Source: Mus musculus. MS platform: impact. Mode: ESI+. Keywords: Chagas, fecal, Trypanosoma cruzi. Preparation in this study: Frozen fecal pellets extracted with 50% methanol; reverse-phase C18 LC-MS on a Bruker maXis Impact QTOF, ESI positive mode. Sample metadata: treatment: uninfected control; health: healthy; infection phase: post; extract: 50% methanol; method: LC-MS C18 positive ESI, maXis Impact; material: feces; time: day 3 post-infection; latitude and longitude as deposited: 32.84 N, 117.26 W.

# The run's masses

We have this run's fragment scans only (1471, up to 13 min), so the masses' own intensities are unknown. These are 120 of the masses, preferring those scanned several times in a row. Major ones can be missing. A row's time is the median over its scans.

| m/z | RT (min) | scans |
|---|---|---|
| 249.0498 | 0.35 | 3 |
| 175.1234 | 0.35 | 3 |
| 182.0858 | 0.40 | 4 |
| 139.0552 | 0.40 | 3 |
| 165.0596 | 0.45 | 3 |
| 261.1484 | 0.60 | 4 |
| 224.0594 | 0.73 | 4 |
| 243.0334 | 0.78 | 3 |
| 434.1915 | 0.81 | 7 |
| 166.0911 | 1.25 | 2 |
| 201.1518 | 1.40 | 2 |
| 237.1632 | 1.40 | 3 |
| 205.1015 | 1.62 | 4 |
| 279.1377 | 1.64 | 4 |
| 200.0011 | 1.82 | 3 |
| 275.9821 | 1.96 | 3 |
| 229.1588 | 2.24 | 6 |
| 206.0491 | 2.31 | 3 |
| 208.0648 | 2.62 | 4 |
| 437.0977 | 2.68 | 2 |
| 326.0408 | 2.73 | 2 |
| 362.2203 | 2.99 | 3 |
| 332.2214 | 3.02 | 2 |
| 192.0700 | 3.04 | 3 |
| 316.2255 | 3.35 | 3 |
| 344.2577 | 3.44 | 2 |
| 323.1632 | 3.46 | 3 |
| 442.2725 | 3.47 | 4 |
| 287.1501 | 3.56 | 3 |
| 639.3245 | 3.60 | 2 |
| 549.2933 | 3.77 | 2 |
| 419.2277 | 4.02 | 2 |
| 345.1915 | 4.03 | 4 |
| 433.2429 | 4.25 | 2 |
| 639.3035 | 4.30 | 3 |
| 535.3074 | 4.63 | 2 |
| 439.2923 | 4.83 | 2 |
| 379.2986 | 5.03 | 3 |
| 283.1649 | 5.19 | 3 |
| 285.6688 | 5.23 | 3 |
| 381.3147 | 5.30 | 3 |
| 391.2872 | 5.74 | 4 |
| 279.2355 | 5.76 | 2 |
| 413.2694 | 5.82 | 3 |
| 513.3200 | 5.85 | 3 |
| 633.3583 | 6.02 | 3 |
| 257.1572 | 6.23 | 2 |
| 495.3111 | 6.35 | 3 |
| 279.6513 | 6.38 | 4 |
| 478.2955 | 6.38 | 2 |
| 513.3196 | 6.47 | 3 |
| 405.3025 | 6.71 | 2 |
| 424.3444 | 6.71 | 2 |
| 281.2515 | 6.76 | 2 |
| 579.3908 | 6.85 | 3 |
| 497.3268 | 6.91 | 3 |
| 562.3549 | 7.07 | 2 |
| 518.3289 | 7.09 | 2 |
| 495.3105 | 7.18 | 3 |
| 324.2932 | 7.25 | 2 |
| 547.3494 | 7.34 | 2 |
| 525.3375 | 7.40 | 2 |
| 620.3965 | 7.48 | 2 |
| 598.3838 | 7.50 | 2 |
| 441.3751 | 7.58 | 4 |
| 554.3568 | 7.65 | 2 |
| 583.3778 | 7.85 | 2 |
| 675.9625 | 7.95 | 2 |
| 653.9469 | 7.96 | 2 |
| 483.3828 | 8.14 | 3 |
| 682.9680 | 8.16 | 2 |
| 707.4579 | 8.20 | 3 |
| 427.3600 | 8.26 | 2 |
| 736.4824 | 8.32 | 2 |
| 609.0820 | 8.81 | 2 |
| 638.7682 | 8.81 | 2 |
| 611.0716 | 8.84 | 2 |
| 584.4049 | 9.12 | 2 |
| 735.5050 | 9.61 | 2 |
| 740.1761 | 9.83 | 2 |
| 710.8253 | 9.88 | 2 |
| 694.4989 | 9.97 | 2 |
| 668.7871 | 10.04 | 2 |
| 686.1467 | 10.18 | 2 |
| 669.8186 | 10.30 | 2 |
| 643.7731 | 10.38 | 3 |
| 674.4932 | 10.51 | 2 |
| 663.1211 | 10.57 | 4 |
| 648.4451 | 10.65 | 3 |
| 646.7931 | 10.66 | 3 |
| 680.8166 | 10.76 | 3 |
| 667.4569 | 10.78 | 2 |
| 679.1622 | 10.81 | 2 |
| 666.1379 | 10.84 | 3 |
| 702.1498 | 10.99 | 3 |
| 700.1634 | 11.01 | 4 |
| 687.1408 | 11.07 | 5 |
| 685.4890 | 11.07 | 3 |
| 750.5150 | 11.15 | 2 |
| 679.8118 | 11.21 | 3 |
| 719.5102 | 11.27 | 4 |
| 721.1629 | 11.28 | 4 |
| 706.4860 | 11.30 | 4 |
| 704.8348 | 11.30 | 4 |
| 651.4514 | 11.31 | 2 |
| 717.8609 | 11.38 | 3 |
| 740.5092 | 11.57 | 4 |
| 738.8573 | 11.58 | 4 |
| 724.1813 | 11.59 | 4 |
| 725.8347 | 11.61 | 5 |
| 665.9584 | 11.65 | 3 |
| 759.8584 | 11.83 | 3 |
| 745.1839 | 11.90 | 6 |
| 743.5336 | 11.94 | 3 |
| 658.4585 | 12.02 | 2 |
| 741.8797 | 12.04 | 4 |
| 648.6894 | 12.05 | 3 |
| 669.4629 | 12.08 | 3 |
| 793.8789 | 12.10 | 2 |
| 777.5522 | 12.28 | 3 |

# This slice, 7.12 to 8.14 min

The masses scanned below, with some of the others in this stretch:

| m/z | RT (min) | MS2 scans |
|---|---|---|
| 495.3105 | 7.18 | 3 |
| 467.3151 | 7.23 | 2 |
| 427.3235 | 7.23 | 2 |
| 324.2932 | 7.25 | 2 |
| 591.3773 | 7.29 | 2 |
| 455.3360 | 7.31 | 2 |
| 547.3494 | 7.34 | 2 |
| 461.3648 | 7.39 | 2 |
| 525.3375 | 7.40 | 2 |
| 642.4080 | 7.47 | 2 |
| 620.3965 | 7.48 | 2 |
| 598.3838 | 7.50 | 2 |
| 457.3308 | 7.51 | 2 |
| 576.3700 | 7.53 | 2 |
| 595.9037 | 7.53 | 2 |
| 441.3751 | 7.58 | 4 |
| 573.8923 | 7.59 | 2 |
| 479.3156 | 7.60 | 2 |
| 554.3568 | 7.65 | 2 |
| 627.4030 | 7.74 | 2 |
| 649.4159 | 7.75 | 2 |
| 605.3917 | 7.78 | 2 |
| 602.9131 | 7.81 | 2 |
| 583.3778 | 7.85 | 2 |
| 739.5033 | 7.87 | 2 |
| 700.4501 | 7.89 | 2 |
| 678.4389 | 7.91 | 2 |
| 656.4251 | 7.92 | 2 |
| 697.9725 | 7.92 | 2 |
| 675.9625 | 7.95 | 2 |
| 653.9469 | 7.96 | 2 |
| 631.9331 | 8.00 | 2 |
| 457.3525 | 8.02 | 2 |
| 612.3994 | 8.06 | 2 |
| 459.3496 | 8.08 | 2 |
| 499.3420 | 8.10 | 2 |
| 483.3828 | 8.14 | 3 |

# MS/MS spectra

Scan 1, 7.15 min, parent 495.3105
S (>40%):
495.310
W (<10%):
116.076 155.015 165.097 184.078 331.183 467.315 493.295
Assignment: Tentative composition C26H43N2O7+. A better scan would help confirm this.

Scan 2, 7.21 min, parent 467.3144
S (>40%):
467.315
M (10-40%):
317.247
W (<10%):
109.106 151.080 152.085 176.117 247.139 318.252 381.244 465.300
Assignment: Tentative composition C28H44NaO4+. A better scan would help confirm this.

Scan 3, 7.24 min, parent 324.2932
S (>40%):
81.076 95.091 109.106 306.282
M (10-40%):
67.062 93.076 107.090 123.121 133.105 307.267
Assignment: Tentative composition C20H38NO2+. A better scan would help confirm this. Some main peaks are unassigned, so the spectrum may be mixed.

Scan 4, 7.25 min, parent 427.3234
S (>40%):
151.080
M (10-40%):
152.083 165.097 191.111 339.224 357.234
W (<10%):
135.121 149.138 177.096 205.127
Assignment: Tentative composition C28H43O3+. Some main peaks are unassigned, so the spectrum may be mixed.

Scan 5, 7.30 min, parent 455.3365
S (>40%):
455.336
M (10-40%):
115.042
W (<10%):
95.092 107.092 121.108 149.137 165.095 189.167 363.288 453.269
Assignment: Tentative composition C24H48NaO6+.

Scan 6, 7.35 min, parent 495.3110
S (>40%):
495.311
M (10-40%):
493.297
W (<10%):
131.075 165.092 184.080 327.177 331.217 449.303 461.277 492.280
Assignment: Tentative composition C24H48O8P+. A better scan would help confirm this.

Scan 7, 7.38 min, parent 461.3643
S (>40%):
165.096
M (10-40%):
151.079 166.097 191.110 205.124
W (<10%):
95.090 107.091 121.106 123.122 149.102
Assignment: Tentative composition C29H49O4+. A better scan would help confirm this. Some main peaks are unassigned, so the spectrum may be mixed.

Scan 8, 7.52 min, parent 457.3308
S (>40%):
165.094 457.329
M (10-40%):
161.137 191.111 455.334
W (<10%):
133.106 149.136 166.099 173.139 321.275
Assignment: Tentative composition C29H45O4+. A better scan would help confirm this.

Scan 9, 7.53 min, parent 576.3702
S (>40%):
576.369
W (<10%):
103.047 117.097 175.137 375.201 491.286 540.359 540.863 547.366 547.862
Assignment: No confident match or formula.

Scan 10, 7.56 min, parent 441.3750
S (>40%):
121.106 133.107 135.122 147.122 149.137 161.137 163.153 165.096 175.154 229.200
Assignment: The ion is C30H49O2+. A better scan would help confirm this. Some main peaks are unassigned, so the spectrum may be mixed.

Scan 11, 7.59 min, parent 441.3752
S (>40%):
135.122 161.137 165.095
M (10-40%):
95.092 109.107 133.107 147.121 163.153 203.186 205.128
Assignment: The ion is C30H49O2+. A better scan would help confirm this. Some main peaks are unassigned, so the spectrum may be mixed.

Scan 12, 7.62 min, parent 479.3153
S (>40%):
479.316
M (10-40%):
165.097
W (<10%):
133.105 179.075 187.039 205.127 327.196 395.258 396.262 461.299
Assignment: Ion C29H44NaO4+, likely [M+Na]+ of C29H44O4; structure open.

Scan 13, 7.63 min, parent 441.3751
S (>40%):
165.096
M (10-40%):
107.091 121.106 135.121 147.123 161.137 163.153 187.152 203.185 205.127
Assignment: Tentative composition C30H49O2+. Some main peaks are unassigned, so the spectrum may be mixed.

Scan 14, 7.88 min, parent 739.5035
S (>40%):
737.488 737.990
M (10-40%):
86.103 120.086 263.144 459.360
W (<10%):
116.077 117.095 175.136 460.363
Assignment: The ion is C42H67N4O7+. A better scan would help confirm this.

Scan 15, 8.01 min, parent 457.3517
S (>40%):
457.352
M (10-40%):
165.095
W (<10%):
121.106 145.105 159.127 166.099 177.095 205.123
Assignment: Tentative composition C26H49O6+. A better scan would help confirm this.

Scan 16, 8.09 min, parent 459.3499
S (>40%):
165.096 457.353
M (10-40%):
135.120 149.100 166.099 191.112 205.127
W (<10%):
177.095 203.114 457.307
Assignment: The ion is C29H47O4+. A better scan would help confirm this. Some main peaks are unassigned, so the spectrum may be mixed.

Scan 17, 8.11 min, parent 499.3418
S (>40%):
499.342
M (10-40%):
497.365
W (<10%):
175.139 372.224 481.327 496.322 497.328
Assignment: Ion C29H48NaO5+, likely [M+Na]+ of C29H48O5; structure open.

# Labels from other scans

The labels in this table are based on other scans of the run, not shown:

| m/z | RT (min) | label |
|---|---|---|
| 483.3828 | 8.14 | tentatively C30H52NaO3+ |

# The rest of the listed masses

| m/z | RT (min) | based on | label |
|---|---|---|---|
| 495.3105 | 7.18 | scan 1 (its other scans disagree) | tentatively C26H43N2O7+ |
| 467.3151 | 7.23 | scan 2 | tentatively C28H44NaO4+ |
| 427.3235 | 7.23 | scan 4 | tentatively C28H43O3+ (the spectrum may be mixed) |
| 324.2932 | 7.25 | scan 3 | tentatively C20H38NO2+ (the spectrum may be mixed) |
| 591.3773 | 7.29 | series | probably a PEG-type polymer or detergent, in a series 44.026 Da apart in neutral mass |
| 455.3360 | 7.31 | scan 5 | tentatively C24H48NaO6+ |
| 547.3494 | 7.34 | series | probably a PEG-type polymer or detergent, in a series 44.026 Da apart in neutral mass |
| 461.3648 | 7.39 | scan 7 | tentatively C29H49O4+ (the spectrum may be mixed) |
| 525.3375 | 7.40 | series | probably a PEG-type polymer or detergent, in a series 44.026 Da apart in neutral mass |
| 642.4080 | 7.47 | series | probably a PEG-type polymer or detergent, in a series 44.026 Da apart in neutral mass |
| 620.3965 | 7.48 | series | probably a PEG-type polymer or detergent, in a series 44.026 Da apart in neutral mass |
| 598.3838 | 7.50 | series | probably a PEG-type polymer or detergent, in a series 44.026 Da apart in neutral mass |
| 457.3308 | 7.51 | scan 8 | tentatively C29H45O4+ |
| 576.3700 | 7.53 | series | probably a PEG-type polymer or detergent, in a series 44.026 Da apart in neutral mass |
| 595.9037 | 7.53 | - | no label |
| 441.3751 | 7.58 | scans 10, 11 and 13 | probably C30H49O2+ (the spectrum may be mixed) |
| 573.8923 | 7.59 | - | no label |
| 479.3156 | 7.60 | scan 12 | probably C29H44O4 [M+Na]+ |
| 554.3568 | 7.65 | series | probably a PEG-type polymer or detergent, in a series 44.026 Da apart in neutral mass |
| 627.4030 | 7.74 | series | probably a PEG-type polymer or detergent, in a series 44.026 Da apart in neutral mass |
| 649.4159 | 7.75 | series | probably a PEG-type polymer or detergent, in a series 44.026 Da apart in neutral mass |
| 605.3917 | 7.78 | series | probably a PEG-type polymer or detergent, in a series 44.026 Da apart in neutral mass |
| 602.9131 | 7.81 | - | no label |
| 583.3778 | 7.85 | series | probably a PEG-type polymer or detergent, in a series 44.026 Da apart in neutral mass |
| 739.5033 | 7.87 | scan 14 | probably C42H67N4O7+ |
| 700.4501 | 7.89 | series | probably a PEG-type polymer or detergent, in a series 44.026 Da apart in neutral mass |
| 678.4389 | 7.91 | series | probably a PEG-type polymer or detergent, in a series 44.026 Da apart in neutral mass |
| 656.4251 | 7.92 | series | probably a PEG-type polymer or detergent, in a series 44.026 Da apart in neutral mass |
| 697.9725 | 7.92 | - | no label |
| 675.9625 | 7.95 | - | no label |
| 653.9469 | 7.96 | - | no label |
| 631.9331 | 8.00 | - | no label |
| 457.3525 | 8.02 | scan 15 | tentatively C26H49O6+ |
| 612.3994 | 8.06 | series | probably a PEG-type polymer or detergent, in a series 44.026 Da apart in neutral mass |
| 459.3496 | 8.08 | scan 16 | probably C29H47O4+ (the spectrum may be mixed) |
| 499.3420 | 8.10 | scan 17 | probably C29H48O5 [M+Na]+ |